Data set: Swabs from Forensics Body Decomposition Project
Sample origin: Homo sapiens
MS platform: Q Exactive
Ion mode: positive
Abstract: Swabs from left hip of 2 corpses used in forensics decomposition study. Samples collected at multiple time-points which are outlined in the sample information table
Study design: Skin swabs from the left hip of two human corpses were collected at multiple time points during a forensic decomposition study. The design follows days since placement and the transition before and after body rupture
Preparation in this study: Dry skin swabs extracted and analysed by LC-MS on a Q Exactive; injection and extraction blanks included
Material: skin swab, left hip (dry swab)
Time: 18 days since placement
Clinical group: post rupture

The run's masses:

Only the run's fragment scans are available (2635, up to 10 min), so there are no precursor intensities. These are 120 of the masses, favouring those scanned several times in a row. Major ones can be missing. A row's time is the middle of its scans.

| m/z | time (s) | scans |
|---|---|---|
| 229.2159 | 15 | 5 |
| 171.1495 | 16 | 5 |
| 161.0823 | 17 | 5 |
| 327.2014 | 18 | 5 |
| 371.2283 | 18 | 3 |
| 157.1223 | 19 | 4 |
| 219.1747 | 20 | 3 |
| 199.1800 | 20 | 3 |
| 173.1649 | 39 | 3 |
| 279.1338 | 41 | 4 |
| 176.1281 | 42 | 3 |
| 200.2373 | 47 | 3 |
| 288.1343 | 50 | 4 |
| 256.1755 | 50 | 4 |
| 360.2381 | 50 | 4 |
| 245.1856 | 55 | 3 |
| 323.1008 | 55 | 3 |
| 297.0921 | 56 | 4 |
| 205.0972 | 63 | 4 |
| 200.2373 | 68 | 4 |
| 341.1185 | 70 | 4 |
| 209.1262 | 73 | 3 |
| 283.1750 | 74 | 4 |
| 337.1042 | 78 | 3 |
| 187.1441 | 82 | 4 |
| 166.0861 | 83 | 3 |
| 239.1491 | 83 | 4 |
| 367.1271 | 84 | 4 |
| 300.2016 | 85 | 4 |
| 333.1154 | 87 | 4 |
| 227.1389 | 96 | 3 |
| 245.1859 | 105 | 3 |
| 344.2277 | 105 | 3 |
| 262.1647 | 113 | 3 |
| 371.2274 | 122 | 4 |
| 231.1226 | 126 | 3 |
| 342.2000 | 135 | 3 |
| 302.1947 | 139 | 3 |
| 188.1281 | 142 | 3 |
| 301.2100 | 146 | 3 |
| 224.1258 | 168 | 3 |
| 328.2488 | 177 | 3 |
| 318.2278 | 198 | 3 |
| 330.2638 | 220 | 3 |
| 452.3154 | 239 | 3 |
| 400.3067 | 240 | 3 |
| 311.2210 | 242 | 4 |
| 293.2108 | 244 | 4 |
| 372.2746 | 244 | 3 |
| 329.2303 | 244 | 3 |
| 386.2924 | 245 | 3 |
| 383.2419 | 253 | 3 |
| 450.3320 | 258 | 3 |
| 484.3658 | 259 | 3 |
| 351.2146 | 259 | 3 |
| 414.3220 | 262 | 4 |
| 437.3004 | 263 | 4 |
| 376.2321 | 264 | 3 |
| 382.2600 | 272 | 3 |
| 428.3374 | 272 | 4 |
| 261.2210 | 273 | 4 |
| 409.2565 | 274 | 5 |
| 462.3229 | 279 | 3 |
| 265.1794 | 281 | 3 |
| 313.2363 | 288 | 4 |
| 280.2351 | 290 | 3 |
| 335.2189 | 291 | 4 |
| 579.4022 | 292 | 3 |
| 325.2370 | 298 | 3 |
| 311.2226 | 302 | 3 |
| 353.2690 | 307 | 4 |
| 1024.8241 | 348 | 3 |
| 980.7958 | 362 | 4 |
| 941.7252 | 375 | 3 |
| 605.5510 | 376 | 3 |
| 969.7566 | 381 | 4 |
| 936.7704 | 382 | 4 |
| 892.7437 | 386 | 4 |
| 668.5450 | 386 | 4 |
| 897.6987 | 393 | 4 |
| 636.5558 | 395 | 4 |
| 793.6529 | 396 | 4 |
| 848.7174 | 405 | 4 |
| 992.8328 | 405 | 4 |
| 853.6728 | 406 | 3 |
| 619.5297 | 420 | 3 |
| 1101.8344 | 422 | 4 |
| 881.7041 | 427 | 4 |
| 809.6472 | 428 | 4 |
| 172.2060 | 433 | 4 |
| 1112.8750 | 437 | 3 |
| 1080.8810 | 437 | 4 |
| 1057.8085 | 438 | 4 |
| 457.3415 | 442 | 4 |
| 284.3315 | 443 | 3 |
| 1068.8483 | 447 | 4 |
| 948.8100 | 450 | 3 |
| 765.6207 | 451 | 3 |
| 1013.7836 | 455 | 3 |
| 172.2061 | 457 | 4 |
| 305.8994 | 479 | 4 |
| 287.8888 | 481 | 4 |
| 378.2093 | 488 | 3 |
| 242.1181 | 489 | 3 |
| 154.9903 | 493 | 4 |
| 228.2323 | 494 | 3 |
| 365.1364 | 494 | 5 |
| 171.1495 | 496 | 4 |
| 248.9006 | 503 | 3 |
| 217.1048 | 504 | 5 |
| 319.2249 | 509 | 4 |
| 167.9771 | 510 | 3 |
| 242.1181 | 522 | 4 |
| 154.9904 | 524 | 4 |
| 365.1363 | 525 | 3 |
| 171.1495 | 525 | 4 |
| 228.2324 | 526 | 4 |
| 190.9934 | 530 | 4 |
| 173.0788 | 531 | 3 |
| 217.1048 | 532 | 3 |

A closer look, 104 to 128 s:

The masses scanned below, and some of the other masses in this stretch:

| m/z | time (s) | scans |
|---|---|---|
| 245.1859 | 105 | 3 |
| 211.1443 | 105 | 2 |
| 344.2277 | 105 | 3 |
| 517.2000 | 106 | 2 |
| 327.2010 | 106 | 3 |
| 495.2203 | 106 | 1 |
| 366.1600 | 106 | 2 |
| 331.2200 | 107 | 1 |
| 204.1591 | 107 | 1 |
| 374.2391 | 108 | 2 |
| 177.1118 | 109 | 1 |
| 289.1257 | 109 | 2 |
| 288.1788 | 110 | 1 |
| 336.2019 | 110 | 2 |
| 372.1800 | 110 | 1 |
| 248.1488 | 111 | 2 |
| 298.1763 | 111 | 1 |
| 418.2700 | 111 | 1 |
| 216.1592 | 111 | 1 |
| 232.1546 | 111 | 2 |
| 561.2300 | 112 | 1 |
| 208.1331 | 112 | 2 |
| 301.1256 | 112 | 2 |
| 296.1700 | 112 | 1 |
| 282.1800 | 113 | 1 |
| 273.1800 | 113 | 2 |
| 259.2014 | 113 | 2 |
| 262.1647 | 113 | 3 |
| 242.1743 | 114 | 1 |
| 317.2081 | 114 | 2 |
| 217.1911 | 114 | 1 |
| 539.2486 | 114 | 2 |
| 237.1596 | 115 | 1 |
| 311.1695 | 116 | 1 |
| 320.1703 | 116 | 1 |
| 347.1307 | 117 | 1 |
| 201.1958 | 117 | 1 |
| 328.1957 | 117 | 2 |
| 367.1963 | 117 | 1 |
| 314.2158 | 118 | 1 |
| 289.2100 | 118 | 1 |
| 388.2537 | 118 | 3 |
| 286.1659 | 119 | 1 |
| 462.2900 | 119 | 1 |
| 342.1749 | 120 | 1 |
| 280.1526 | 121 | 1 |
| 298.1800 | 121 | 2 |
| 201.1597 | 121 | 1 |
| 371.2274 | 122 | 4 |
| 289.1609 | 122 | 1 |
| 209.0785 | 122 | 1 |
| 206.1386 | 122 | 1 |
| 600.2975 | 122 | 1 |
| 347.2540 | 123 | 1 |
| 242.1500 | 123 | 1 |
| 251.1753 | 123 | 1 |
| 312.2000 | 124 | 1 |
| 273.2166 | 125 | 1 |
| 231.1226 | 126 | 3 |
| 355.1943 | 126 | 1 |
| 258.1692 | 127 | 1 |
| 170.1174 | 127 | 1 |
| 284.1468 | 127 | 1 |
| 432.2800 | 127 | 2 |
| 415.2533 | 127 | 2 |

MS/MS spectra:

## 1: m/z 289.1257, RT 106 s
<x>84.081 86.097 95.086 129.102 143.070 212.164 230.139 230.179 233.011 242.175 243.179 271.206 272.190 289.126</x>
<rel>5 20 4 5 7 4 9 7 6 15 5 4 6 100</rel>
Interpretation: Fragments with one fitting formula: 129.102 C6H13N2O+, 95.086 C7H11+, 86.097 C5H12N+, 84.081 C5H10N+. No confident formula. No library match.

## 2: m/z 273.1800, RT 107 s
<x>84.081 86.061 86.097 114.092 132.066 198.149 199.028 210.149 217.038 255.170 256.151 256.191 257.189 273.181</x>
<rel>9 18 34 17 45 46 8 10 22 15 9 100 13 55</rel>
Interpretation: Best ion formula, uncertain: C13H25N2O4+. Another ion of the same compound would help confirm this. Estimated probability 0.72.
Peaks:
- 273.181: C13H25N2O4+ (precursor)
- 255.170: C13H23N2O3+ loss of H2O
- 210.149: C12H20NO2+ loss of CH5NO2
- 198.149: C11H20NO2+ loss of C2H5NO2
- 132.066: C5H10NO3+ loss of C8H15NO
- 114.092: C6H12NO+ loss of C7H13NO3
- 86.097: C5H12N+ loss of C8H13NO4
- 86.061: C4H8NO+ loss of C9H17NO3
- 84.081: C5H10N+ loss of C8H15NO4

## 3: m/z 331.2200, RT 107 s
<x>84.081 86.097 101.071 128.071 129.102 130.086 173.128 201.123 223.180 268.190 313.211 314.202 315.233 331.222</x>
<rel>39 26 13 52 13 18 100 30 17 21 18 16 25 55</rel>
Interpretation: Precursor loses H2O to 313.211. Fragments with one fitting formula: 129.102 C6H13N2O+, 128.071 C6H10NO2+, 101.071 C4H9N2O+, 86.097 C5H12N+, 84.081 C5H10N+. No confident formula. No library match.

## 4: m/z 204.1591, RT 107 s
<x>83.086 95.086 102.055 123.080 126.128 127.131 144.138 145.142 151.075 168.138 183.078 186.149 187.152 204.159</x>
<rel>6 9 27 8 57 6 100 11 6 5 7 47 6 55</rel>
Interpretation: Likely formula C10H21NO3 ([M+H]+, ion C10H22NO3+). Estimated probability 0.96. Likely class: Carboxylic acids and derivatives.
Peaks:
- 204.159: C10H22NO3+ (precursor)
- 186.149: C10H20NO2+ loss of H2O
- 168.138: C10H18NO+ loss of 2 H2O
- 144.138: C8H18NO+ loss of C2H4O2
- 126.128: C8H16N+ loss of C2H6O3
- 123.080: C8H11O+
- 102.055: C4H8NO2+ loss of C6H14O
- 95.086: C7H11+
- 83.086: C6H11+ loss of C4H11NO3

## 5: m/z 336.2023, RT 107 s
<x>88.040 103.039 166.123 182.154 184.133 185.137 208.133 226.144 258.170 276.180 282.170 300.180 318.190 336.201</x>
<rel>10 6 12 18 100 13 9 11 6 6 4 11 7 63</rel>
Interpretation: Ranked ion formulas (unconfirmed): C15H30NO7+, score 0.82. If C15H30NO7+: assigned product ions: 318.190 C15H28NO6+, 300.180 C15H26NO5+, 282.170 C15H24NO4+, 276.180 C13H26NO5+, 258.170 C13H24NO4+, 226.144 C12H20NO3+, 208.133 C12H18NO2+, 184.133 C10H18NO2+, 182.154 C11H20NO+, 166.123 C10H16NO+, 103.039 C4H7O3+, 88.040 C3H6NO2+. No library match.

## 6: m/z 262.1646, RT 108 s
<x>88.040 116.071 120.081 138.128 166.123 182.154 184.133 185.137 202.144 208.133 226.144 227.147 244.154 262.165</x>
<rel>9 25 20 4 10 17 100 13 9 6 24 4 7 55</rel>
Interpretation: Ion formula C12H24NO5+; adduct and structure open. Estimated probability 1.00.
Peaks:
- 262.165: C12H24NO5+ (precursor)
- 244.154: C12H22NO4+ loss of H2O
- 226.144: C12H20NO3+ loss of 2 H2O
- 208.133: C12H18NO2+ loss of 3 H2O
- 202.144: C10H20NO3+ loss of C2H4O2
- 184.133: C10H18NO2+ loss of C2H6O3
- 182.154: C11H20NO+ loss of CH4O4
- 166.123: C10H16NO+
- 120.081: C8H10N+
- 116.071: C5H10NO2+ loss of C7H14O3
- 88.040: C3H6NO2+ loss of C9H18O3

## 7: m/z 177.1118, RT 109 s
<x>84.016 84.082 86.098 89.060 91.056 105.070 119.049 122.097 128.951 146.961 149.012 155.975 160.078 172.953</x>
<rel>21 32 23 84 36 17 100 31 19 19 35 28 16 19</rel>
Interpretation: The ion at 89.060 would be the monomer if this is a proton-bound dimer. Fragments with one fitting formula: 122.097 C8H12N+, 89.060 C4H9O2+. No confident formula. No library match.

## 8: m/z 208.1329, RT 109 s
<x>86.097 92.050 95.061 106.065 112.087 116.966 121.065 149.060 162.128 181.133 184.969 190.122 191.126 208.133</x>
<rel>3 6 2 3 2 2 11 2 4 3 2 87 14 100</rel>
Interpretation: Ion formula C12H18NO2+; adduct and structure open. Estimated probability 1.00. Likely class: Pyridines and derivatives.
Peaks:
- 208.133: C12H18NO2+ (precursor)
- 190.122: C12H16NO+ loss of H2O
- 162.128: C11H16N+ loss of CH2O2
- 121.065: C8H9O+ loss of C4H9NO
- 92.050: C6H6N+ loss of C6H12O2

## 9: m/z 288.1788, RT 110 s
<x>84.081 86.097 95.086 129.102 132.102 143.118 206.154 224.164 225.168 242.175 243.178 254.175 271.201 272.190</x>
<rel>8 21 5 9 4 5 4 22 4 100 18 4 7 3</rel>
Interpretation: Precursor loses CH2O2 to 242.175, CH2O2 + H2O to 224.164. Fragments with one fitting formula: 129.102 C6H13N2O+, 86.097 C5H12N+, 84.081 C5H10N+. No confident formula. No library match.

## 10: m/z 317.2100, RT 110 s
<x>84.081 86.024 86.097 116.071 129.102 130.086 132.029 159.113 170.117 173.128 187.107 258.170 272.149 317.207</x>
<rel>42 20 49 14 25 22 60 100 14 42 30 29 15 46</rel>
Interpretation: Fragments with one fitting formula: 129.102 C6H13N2O+, 116.071 C5H10NO2+, 86.097 C5H12N+, 86.024 C3H4NO2+, 84.081 C5H10N+. No confident formula. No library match.

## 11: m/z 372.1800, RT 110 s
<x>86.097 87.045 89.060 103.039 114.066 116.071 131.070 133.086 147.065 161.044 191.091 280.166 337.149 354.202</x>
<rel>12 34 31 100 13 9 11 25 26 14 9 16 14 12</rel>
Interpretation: Fragments with one fitting formula: 133.086 C6H13O3+, 131.070 C6H11O3+, 116.071 C5H10NO2+, 114.066 C4H8N3O+, 103.039 C4H7O3+, 89.060 C4H9O2+, 87.045 C4H7O2+, 86.097 C5H12N+. No confident formula. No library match.

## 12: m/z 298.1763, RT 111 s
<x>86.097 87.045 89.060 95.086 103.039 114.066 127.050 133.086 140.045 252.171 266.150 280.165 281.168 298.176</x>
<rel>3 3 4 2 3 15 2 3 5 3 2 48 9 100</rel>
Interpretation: C14H24N3O4+ fits the precursor's mass; [M+H]+ of C14H23N3O4. Structure not assigned.
Peaks:
- 298.176: C14H24N3O4+ (precursor)
- 280.165: C14H22N3O3+ loss of H2O
- 266.150: C13H20N3O3+ loss of CH4O
- 252.171: C13H22N3O2+ loss of CH2O2
- 140.045: C5H6N3O2+ loss of C9H18O2
- 127.050: C5H7N2O2+ loss of C9H17NO2
- 114.066: C4H8N3O+ loss of C10H16O3
- 103.039: C4H7O3+ loss of C10H17N3O
- 95.086: C7H11+
- 87.045: C4H7O2+
- 86.097: C5H12N+

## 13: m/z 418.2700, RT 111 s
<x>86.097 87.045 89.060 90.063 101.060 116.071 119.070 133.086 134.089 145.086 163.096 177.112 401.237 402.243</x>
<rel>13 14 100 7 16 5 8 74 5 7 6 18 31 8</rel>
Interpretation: Fragments with one fitting formula: 133.086 C6H13O3+, 119.070 C5H11O3+, 116.071 C5H10NO2+, 101.060 C5H9O2+, 89.060 C4H9O2+, 87.045 C4H7O2+, 86.097 C5H12N+. No confident formula. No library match.

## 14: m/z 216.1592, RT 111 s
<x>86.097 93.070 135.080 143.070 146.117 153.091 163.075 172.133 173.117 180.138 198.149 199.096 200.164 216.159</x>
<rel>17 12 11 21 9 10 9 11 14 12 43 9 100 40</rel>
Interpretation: Likely formula C11H21NO3 ([M+H]+, ion C11H22NO3+). Estimated probability 0.70.
Peaks:
- 216.159: C11H22NO3+ (precursor)
- 198.149: C11H20NO2+ loss of H2O
- 180.138: C11H18NO+ loss of 2 H2O
- 173.117: C9H17O3+ loss of C2H5N
- 172.133: C9H18NO2+ loss of C2H4O
- 153.091: C9H13O2+
- 146.117: C7H16NO2+ loss of C4H6O
- 143.070: C7H11O3+ loss of C4H11N
- 135.080: C9H11O+
- 93.070: C7H9+
- 86.097: C5H12N+ loss of C6H10O3

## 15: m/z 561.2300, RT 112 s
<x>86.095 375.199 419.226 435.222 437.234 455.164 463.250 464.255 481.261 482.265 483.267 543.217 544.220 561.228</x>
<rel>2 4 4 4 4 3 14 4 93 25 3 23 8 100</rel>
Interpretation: Likely formula C20H43O14P ([M+Na]+, ion C20H43NaO14P+). Estimated probability 0.80.
Peaks:
- 561.228: C20H43NaO14P+ (precursor)
- 543.217: C20H41NaO13P+ loss of H2O
- 481.261: C20H42NaO11+ loss of HPO3
- 463.250: C20H40NaO10+ loss of H3PO4
- 435.222: C18H36NaO10+ loss of C2H7O4P
- 419.226: C18H36NaO9+ loss of C2H7O5P
Possible structures for C20H43O14P [M+Na]+ (probability):
- 0.16 O=P(O)(O)OCCOCCOCCOCCOCCOCCOCCOCCOCCOCCO (in silico)
- 0.84 not listed

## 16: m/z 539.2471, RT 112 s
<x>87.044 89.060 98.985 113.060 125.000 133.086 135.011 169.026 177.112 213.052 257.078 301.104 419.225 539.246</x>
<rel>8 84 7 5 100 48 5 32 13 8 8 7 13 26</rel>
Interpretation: Elutes with scan 15, and together they fit one molecule, C20H43O14P, as [M+Na]+ there and [M+H]+ here. The ion is then C20H44O14P+.
Peaks:
- 539.246: C20H44O14P+ (precursor)
- 301.104: C10H22O8P+
- 257.078: C8H18O7P+
- 213.052: C6H14O6P+
- 177.112: C8H17O4+
- 169.026: C4H10O5P+
- 133.086: C6H13O3+
- 125.000: C2H6O4P+
- 113.060: C6H9O2+
- 98.985: H4O4P+
- 89.060: C4H9O2+
- 87.044: C4H7O2+
Possible structures for C20H43O14P [M+H]+ (probability):
- 0.09 O=P(O)(O)OCCOCCOCCOCCOCCOCCOCCOCCOCCOCCO (in silico)
- 0.08 O=P(O)(OCCOCCOCCOCCOCCO)OCCOCCOCCOCCOCCO (in silico)
- 0.83 not listed

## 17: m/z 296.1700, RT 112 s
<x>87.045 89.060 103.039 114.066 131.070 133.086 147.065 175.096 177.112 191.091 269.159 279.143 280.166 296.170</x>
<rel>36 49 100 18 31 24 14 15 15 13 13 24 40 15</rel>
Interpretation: Tentatively 1,4,7,10,13,16-hexaoxacyclooctadecan-2-one, O=C1COCCOCCOCCOCCOCCO1 (C12H22O7, [M+NH4]+). Estimated probability 0.63.
Peaks:
- 296.170: C12H26NO7+ (precursor)
- 279.143: C12H23O7+ loss of NH3
- 269.159: C11H25O7+ loss of HCN
- 191.091: C8H15O5+ loss of C4H11NO2
- 177.112: C8H17O4+ loss of C4H9NO3
- 175.096: C8H15O4+ loss of C4H11NO3
- 147.065: C6H11O4+ loss of C6H15NO3
- 133.086: C6H13O3+ loss of C6H13NO4
- 131.070: C6H11O3+ loss of C6H15NO4
- 103.039: C4H7O3+ loss of C8H19NO4
- 89.060: C4H9O2+
- 87.045: C4H7O2+
Possible structures for C12H22O7 [M+NH4]+ (probability):
- 0.63 1,4,7,10,13,16-hexaoxacyclooctadecan-2-one, O=C1COCCOCCOCCOCCOCCO1
- 0.37 not listed

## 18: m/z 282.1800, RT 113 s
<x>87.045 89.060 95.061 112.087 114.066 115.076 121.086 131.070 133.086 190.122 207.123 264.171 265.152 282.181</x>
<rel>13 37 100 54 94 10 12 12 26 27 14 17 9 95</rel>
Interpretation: Level 4: C14H23N3O3 | [M+H]+.
Peaks:
- 282.181: C14H24N3O3+ (precursor)
- 264.171: C14H22N3O2+ loss of H2O
- 190.122: C12H16NO+ loss of C2H8N2O2
- 131.070: C6H11O3+ loss of C8H13N3
- 115.076: C6H11O2+ loss of C8H13N3O
- 114.066: C4H8N3O+ loss of C10H16O2
- 112.087: C5H10N3+ loss of C9H14O3
- 95.061: C5H7N2+ loss of C9H17NO3
- 87.045: C4H7O2+ loss of C10H17N3O

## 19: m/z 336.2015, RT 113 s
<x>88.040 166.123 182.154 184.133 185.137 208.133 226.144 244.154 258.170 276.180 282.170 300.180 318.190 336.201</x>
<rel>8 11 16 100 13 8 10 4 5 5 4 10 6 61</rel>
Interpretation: C15H30NO7+ fits the precursor's mass; [M+H]+ of C15H29NO7. Structure not assigned.
Peaks:
- 336.201: C15H30NO7+ (precursor)
- 300.180: C15H26NO5+ loss of 2 H2O
- 276.180: C13H26NO5+ loss of C2H4O2
- 258.170: C13H24NO4+ loss of C2H6O3
- 244.154: C12H22NO4+ loss of C3H8O3
- 226.144: C12H20NO3+
- 208.133: C12H18NO2+
- 184.133: C10H18NO2+ loss of C5H12O5
- 182.154: C11H20NO+ loss of C4H10O6
- 166.123: C10H16NO+
- 88.040: C3H6NO2+

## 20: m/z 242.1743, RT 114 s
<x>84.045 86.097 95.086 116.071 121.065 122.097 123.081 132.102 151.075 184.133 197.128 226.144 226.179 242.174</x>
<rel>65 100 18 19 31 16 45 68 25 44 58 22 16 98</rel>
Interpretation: Ranked ion formulas (unconfirmed): C13H24NO3+, score 0.88. If right, neutral C13H23NO3, [M+H]+. If C13H24NO3+: peaks explained: 226.144 C12H20NO3+, 184.133 C10H18NO2+, 132.102 C6H14NO2+, 123.081 C8H11O+, 122.097 C8H12N+, 121.065 C8H9O+, 116.071 C5H10NO2+, 95.086 C7H11+, 86.097 C5H12N+, 84.045 C4H6NO+. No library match.

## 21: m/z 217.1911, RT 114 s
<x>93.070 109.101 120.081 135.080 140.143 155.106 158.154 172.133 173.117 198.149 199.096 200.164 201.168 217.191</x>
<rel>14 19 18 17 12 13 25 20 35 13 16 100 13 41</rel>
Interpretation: Best ion formula, uncertain: C11H25N2O2+. Estimated probability 0.82.
Peaks:
- 217.191: C11H25N2O2+ (precursor)
- 200.164: C11H22NO2+ loss of NH3
- 172.133: C9H18NO2+ loss of C2H7N
- 158.154: C9H20NO+ loss of C2H5NO
- 140.143: C9H18N+ loss of C2H7NO2
- 109.101: C8H13+
- 93.070: C7H9+
Possible structures for C11H24N2O2 [M+H]+ (probability):
- 0.14 N-(3-aminopropyl)-8-hydroxyoctanamide, NCCCNC(=O)CCCCCCCO
- 0.86 not listed

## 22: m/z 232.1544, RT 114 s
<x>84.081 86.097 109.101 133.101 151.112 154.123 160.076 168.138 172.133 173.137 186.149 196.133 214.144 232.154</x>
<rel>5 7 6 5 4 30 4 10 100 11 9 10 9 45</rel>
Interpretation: Ion formula C11H22NO4+; adduct and structure open. Estimated probability 1.00.
Peaks:
- 232.154: C11H22NO4+ (precursor)
- 214.144: C11H20NO3+ loss of H2O
- 196.133: C11H18NO2+ loss of 2 H2O
- 186.149: C10H20NO2+ loss of CH2O2
- 172.133: C9H18NO2+ loss of C2H4O2
- 168.138: C10H18NO+ loss of CH2O2 + H2O
- 154.123: C9H16NO+ loss of C2H6O3
- 151.112: C10H15O+
- 133.101: C10H13+
- 109.101: C8H13+ loss of C3H9NO4
- 86.097: C5H12N+ loss of C6H10O4
- 84.081: C5H10N+ loss of C6H12O4

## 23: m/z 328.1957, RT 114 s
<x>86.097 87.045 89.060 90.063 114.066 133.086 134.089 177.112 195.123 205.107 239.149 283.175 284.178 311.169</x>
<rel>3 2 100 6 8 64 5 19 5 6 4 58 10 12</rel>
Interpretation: Likely O=COCCOCCOCCOCCOCCOCCO (C13H26O8, [M+NH4]+). Estimated probability 0.73. Likely class: Carboxylic acids and derivatives.
Peaks:
- 283.175: C12H27O7+ loss of CH3NO
- 195.123: C8H19O5+ loss of C5H11NO3
- 177.112: C8H17O4+ (*CCOCCOCCOCCO)
- 133.086: C6H13O3+ (*CCOCCOCCO)
- 89.060: C4H9O2+ (*CCOCCO)
Possible structures for C13H26O8 [M+NH4]+ (probability):
- 0.73 O=COCCOCCOCCOCCOCCOCCO
- 0.27 not listed

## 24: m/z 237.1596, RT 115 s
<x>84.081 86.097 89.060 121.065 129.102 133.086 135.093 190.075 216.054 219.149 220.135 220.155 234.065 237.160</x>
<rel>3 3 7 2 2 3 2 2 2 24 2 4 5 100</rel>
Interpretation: Ion formula C13H21N2O2+; adduct and structure open. Estimated probability 0.98.
Peaks:
- 237.160: C13H21N2O2+ (precursor)
- 219.149: C13H19N2O+ loss of H2O
- 129.102: C6H13N2O+ loss of C7H8O
- 121.065: C8H9O+ loss of C5H12N2O
- 86.097: C5H12N+ loss of C8H9NO2
- 84.081: C5H10N+ loss of C8H11NO2

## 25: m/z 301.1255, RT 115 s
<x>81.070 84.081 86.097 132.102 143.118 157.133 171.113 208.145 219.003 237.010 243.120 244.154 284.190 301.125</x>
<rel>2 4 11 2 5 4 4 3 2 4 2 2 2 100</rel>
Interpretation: Appears at about the same time as scan 17, and together they fit one molecule, C12H22O7, as [M+NH4]+ there and [M+Na]+ here. Going by this scan only: Fragments with one fitting formula: 132.102 C6H14NO2+, 86.097 C5H12N+, 84.081 C5H10N+, 81.070 C6H9+. No confident formula. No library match.

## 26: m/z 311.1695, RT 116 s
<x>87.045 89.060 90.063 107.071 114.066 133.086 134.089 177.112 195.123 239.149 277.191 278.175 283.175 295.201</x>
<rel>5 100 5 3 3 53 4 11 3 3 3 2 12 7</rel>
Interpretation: Elutes with scan 23, and the two masses fit one molecule, C13H26O8, as [M+NH4]+ there and [M+H]+ here. Tentatively O=COCCOCCOCCOCCOCCOCCO (C13H26O8, [M+H]+). Estimated probability 0.69.
Peaks:
- 283.175: C12H27O7+ loss of CO
- 177.112: C8H17O4+ loss of C5H10O4
- 133.086: C6H13O3+ loss of C7H14O5
- 89.060: C4H9O2+
- 87.045: C4H7O2+
Possible structures for C13H26O8 [M+H]+ (probability):
- 0.69 O=COCCOCCOCCOCCOCCOCCO
- 0.31 not listed

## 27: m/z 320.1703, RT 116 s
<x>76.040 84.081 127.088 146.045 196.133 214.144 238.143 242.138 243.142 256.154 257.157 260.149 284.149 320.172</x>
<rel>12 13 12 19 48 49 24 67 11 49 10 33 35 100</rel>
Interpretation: Likely formula C14H25NO7 ([M+H]+, ion C14H26NO7+). Estimated probability 0.99.
Peaks:
- 320.172: C14H26NO7+ (precursor)
- 284.149: C14H22NO5+ loss of 2 H2O
- 260.149: C12H22NO5+ loss of C2H4O2
- 256.154: C13H22NO4+ loss of CH2O2 + H2O
- 242.138: C12H20NO4+ loss of C2H6O3
- 238.143: C13H20NO3+
- 214.144: C11H20NO3+ loss of C3H6O4
- 196.133: C11H18NO2+ loss of C3H8O5
- 146.045: C5H8NO4+ loss of C9H18O3
- 84.081: C5H10N+
- 76.040: C2H6NO2+

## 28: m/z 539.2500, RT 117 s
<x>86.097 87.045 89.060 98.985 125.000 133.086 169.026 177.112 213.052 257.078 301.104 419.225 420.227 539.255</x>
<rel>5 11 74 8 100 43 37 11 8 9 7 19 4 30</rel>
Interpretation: Comes out with scan 15, and the two masses fit one molecule, C20H43O14P, as [M+Na]+ there and [M+H]+ here. Without that clue: Fragments with one fitting formula: 133.086 C6H13O3+, 89.060 C4H9O2+. No confident formula. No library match.

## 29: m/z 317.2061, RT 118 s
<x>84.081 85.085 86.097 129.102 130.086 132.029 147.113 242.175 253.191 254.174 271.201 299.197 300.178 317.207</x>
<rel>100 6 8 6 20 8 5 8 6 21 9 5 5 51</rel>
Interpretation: Best ion formula, uncertain: C15H29N2O5+. Estimated probability 0.61.
Peaks:
- 317.207: C15H29N2O5+ (precursor)
- 299.197: C15H27N2O4+ loss of H2O
- 271.201: C14H27N2O3+ loss of CH2O2
- 254.174: C14H24NO3+ loss of CH5NO2
- 253.191: C14H25N2O2+ loss of CH2O2 + H2O
- 242.175: C13H24NO3+ loss of C2H5NO2
- 147.113: C6H15N2O2+ loss of C9H14O3
- 132.029: C4H6NO4+ loss of C11H23NO
- 130.086: C6H12NO2+ loss of C9H17NO3
- 129.102: C6H13N2O+ loss of C9H16O4
- 86.097: C5H12N+
- 84.081: C5H10N+

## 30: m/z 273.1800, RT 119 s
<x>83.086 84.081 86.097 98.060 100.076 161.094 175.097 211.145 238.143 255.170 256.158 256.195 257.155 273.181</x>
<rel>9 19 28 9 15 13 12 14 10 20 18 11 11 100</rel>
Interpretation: Likely formula C13H24N2O4 ([M+H]+, ion C13H25N2O4+). Estimated probability 0.74.
Peaks:
- 273.181: C13H25N2O4+ (precursor)
- 255.170: C13H23N2O3+ loss of H2O
- 238.143: C13H20NO3+ loss of H2O + NH3
- 211.145: C11H19N2O2+ loss of C2H6O2
- 175.097: C8H15O4+ loss of C5H10N2
- 100.076: C5H10NO+ loss of C8H15NO3
- 98.060: C5H8NO+ loss of C8H17NO3
- 86.097: C5H12N+ loss of C8H13NO4
- 84.081: C5H10N+ loss of C8H15NO4
- 83.086: C6H11+ loss of C7H14N2O4

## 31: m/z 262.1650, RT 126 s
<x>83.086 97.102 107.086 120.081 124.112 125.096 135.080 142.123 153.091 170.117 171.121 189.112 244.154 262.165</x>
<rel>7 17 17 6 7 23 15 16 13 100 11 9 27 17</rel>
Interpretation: Likely formula C12H23NO5 ([M+H]+, ion C12H24NO5+). Estimated probability 0.96. Likely class: Fatty Acyls.
Peaks:
- 262.165: C12H24NO5+ (precursor)
- 244.154: C12H22NO4+ loss of H2O
- 189.112: C9H17O4+ loss of C3H7NO
- 170.117: C9H16NO2+ loss of C3H8O3
- 153.091: C9H13O2+
- 142.123: C8H16NO+ loss of C4H8O4
- 135.080: C9H11O+
- 125.096: C8H13O+ loss of C4H11NO4
- 124.112: C8H14N+ loss of C4H10O5
- 120.081: C8H10N+
- 107.086: C8H11+
- 97.102: C7H13+ loss of C5H11NO5
- 83.086: C6H11+ loss of C6H13NO5
Possible structures for C12H23NO5 [M+H]+ (probability):
- 0.16 NC(=O)CCCCCCCC(=O)OCC(O)CO (in silico)
- 0.84 not listed

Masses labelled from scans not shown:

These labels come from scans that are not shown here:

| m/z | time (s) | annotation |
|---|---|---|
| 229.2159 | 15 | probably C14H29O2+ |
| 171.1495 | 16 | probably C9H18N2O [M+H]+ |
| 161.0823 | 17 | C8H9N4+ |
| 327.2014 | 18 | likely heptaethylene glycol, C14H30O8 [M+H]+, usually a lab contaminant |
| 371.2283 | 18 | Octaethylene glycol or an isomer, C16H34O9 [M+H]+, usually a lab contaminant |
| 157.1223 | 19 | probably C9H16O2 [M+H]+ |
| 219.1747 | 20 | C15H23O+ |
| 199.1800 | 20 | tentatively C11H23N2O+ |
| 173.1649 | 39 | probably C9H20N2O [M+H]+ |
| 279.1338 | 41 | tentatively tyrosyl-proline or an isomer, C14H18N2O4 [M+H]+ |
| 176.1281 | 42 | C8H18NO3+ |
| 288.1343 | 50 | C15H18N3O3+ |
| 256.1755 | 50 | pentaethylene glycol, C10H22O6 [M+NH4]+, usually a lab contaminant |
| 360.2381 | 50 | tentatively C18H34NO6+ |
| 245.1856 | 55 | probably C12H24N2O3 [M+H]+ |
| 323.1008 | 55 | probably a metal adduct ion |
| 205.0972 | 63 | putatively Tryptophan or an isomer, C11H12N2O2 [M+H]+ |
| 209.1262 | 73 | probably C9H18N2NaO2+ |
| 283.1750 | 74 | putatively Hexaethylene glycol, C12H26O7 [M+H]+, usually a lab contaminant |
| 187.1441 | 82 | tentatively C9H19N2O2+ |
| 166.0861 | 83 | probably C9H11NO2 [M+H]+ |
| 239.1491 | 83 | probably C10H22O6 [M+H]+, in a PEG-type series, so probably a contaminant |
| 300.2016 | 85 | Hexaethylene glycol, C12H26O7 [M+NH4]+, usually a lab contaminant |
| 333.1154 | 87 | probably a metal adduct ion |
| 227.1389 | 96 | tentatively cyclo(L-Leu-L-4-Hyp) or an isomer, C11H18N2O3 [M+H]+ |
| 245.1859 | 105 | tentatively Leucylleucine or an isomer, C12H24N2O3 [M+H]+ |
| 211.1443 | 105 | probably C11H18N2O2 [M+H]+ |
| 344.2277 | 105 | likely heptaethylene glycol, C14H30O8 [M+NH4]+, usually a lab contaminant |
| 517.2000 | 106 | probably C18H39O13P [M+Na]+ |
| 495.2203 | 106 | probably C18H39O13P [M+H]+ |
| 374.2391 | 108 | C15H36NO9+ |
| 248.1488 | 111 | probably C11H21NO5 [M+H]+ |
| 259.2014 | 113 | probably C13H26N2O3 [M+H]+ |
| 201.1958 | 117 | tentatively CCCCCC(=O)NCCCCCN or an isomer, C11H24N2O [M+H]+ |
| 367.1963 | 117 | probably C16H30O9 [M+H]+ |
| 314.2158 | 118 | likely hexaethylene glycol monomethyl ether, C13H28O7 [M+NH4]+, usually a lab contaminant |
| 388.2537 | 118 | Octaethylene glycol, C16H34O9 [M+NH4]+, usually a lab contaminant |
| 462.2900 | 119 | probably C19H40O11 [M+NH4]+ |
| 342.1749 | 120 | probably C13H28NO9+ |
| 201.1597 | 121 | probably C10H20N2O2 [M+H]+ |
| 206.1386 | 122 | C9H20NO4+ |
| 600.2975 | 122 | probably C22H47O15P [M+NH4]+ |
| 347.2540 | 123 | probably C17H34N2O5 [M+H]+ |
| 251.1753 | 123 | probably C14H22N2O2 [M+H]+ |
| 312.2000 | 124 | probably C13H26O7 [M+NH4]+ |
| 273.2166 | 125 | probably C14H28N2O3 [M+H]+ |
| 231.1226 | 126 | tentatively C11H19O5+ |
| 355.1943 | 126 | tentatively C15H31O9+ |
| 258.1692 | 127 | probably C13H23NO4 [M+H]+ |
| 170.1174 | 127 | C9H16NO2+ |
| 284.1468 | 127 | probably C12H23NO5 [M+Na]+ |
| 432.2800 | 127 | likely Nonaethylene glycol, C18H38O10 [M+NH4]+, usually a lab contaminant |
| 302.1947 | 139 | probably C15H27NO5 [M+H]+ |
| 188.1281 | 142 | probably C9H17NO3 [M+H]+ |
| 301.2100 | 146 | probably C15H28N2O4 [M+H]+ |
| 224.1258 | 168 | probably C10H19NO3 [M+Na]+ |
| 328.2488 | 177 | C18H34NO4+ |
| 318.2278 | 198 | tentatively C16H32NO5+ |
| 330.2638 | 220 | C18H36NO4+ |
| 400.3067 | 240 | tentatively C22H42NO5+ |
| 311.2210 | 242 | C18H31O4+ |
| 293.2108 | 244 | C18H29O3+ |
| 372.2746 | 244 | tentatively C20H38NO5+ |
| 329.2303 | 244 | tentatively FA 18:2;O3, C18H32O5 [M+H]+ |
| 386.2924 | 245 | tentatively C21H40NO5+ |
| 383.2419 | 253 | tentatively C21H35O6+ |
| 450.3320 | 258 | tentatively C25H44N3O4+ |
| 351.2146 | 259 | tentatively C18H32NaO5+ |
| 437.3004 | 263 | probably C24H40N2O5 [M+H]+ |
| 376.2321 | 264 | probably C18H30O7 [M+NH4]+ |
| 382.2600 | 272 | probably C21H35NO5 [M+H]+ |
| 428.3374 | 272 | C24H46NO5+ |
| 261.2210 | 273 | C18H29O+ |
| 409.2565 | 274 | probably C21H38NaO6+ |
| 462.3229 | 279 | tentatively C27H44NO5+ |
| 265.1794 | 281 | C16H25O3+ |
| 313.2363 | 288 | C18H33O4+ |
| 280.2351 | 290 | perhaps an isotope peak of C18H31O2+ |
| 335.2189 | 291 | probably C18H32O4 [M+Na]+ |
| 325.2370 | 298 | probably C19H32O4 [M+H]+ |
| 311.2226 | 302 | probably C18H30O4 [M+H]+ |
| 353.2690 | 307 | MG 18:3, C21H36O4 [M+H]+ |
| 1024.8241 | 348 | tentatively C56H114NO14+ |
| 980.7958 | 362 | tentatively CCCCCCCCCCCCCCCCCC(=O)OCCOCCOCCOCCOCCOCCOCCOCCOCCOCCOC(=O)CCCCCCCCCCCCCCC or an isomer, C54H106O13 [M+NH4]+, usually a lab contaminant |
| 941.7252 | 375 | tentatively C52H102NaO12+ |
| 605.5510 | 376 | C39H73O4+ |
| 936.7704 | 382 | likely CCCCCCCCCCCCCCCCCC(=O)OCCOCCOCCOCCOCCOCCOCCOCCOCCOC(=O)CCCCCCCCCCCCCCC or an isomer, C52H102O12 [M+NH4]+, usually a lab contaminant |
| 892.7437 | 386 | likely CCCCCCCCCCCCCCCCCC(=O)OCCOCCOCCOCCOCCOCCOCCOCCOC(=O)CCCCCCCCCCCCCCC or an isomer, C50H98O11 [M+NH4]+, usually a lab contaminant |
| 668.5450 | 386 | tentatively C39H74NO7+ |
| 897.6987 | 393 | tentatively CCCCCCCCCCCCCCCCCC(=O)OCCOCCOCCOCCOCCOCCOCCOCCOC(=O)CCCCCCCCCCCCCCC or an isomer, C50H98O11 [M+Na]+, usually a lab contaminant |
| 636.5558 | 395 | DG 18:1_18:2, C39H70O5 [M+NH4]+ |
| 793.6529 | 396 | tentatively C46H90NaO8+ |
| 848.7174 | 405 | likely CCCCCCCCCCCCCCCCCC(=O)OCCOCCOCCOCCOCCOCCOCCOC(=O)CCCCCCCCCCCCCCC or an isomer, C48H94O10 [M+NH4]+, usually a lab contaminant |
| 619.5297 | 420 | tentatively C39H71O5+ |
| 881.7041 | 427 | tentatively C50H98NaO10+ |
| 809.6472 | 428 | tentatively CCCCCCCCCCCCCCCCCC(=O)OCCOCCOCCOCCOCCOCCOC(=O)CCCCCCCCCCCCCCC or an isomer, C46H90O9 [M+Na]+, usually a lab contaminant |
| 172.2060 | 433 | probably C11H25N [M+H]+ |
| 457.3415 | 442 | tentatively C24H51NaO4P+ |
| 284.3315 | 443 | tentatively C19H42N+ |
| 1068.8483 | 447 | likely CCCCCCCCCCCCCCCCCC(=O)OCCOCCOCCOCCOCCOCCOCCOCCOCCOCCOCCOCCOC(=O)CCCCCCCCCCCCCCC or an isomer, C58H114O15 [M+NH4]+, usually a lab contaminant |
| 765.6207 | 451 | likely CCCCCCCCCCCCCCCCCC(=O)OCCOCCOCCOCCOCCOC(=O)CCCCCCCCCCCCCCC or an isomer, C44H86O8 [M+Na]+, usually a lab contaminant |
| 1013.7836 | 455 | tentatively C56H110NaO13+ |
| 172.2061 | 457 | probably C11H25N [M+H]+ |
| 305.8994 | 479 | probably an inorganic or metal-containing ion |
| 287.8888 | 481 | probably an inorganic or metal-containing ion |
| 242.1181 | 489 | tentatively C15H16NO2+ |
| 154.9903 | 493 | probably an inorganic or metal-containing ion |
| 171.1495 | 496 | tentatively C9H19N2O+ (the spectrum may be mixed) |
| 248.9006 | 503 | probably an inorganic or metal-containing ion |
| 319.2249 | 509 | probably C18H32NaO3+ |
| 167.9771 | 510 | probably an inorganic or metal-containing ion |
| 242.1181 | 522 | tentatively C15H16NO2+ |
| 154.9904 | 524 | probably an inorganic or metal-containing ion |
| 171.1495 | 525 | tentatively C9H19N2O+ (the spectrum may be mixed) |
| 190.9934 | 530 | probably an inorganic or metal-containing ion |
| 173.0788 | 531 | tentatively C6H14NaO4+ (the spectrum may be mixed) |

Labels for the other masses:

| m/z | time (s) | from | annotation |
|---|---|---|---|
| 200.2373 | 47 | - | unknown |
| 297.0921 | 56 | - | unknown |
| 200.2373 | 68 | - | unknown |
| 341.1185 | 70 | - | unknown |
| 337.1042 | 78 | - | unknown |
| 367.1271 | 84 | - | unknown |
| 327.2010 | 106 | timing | probably [M+H]+ of the molecule that gives 344.2277 (likely heptaethylene glycol), usually a lab contaminant |
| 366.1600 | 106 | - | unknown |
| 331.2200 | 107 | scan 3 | unknown |
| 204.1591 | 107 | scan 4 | probably C10H21NO3 [M+H]+ |
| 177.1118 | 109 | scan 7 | unknown |
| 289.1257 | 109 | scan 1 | unknown |
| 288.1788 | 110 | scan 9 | unknown |
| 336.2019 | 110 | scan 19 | probably C15H29NO7 [M+H]+ |
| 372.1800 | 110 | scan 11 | unknown |
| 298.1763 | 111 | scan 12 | probably C14H23N3O4 [M+H]+ |
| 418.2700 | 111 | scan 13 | unknown |
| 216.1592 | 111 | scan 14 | probably C11H21NO3 [M+H]+ |
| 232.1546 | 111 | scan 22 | C11H22NO4+ |
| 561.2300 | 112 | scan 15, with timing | probably [M+Na]+ of the molecule that gives 539.2486 (C20H43O14P) |
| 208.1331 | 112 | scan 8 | C12H18NO2+ |
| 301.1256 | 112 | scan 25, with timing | probably [M+Na]+ of the molecule that gives 296.1700 (tentatively 1,4,7,10,13,16-hexaoxacyclooctadecan-2-one), usually a lab contaminant |
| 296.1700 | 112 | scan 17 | tentatively 1,4,7,10,13,16-hexaoxacyclooctadecan-2-one, C12H22O7 [M+NH4]+, usually a lab contaminant |
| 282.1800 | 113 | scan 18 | probably C14H23N3O3 [M+H]+ |
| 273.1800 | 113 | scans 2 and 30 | probably C13H24N2O4 [M+H]+ |
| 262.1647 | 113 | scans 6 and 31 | probably C12H23NO5 [M+H]+ |
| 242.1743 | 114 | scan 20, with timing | probably [M+H-NH3]+ of the molecule that gives 259.2014 (C13H26N2O3) |
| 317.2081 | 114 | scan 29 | tentatively C15H29N2O5+ |
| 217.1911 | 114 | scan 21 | tentatively C11H25N2O2+ |
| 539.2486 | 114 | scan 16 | probably C20H43O14P [M+H]+ |
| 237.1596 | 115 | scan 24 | C13H21N2O2+ |
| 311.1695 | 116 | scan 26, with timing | probably [M+H]+ of the molecule that gives 328.1957 (likely O=COCCOCCOCCOCCOCCOCCO), usually a lab contaminant |
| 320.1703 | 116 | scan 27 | probably C14H25NO7 [M+H]+ |
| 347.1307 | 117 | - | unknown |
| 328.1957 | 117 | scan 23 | likely O=COCCOCCOCCOCCOCCOCCO, C13H26O8 [M+NH4]+, usually a lab contaminant |
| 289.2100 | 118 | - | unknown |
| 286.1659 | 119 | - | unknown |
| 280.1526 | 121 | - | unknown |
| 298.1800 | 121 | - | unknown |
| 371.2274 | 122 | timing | probably [M+H]+ of the molecule that gives 388.2537 (Octaethylene glycol), usually a lab contaminant |
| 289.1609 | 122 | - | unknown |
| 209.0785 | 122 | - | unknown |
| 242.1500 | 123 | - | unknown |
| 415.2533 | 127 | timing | probably [M+H]+ of the molecule that gives 432.2800 (likely Nonaethylene glycol), usually a lab contaminant |
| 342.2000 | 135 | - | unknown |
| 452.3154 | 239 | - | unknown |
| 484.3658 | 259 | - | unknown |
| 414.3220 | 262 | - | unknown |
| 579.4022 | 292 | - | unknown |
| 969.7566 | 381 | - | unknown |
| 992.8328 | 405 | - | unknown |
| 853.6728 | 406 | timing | probably [M+Na]+ of the molecule that gives 848.7174 (C48H94O10), usually a lab contaminant |
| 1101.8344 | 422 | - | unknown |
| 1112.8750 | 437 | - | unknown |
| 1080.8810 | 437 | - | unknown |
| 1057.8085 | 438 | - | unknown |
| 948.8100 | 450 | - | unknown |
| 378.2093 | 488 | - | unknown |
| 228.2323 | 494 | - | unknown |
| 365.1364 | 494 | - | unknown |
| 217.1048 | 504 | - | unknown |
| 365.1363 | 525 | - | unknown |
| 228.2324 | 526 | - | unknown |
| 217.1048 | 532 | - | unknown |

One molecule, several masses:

- At 105 s, 2 masses probably come from one molecule, likely heptaethylene glycol (C14H30O8), usually a lab contaminant: 344.2277 [M+NH4]+ and 327.2010 [M+H]+.
- At 112 s, 2 masses probably come from one molecule, tentatively 1,4,7,10,13,16-hexaoxacyclooctadecan-2-one (C12H22O7), usually a lab contaminant: 296.1700 [M+NH4]+ and 301.1256 [M+Na]+.
- At 113 s, 2 masses probably come from one molecule, C13H26N2O3: 259.2014 [M+H]+ and 242.1743 [M+H-NH3]+.
- At 114 s, 2 masses probably come from one molecule, C20H43O14P: 539.2486 [M+H]+ and 561.2300 [M+Na]+.
- At 117 s, 2 masses probably come from one molecule, likely O=COCCOCCOCCOCCOCCOCCO (C13H26O8), usually a lab contaminant: 328.1957 [M+NH4]+ and 311.1695 [M+H]+.
- At 118 s, 2 masses probably come from one molecule, Octaethylene glycol (C16H34O9), usually a lab contaminant: 388.2537 [M+NH4]+ and 371.2274 [M+H]+.
- At 127 s, 2 masses probably come from one molecule, likely Nonaethylene glycol (C18H38O10), usually a lab contaminant: 432.2800 [M+NH4]+ and 415.2533 [M+H]+.
- At 405 s, 2 masses probably come from one molecule, likely CCCCCCCCCCCCCCCCCC(=O)OCCOCCOCCOCCOCCOCCOCCOC(=O)CCCCCCCCCCCCCCC or an isomer (C48H94O10), usually a lab contaminant: 848.7174 [M+NH4]+ and 853.6728 [M+Na]+.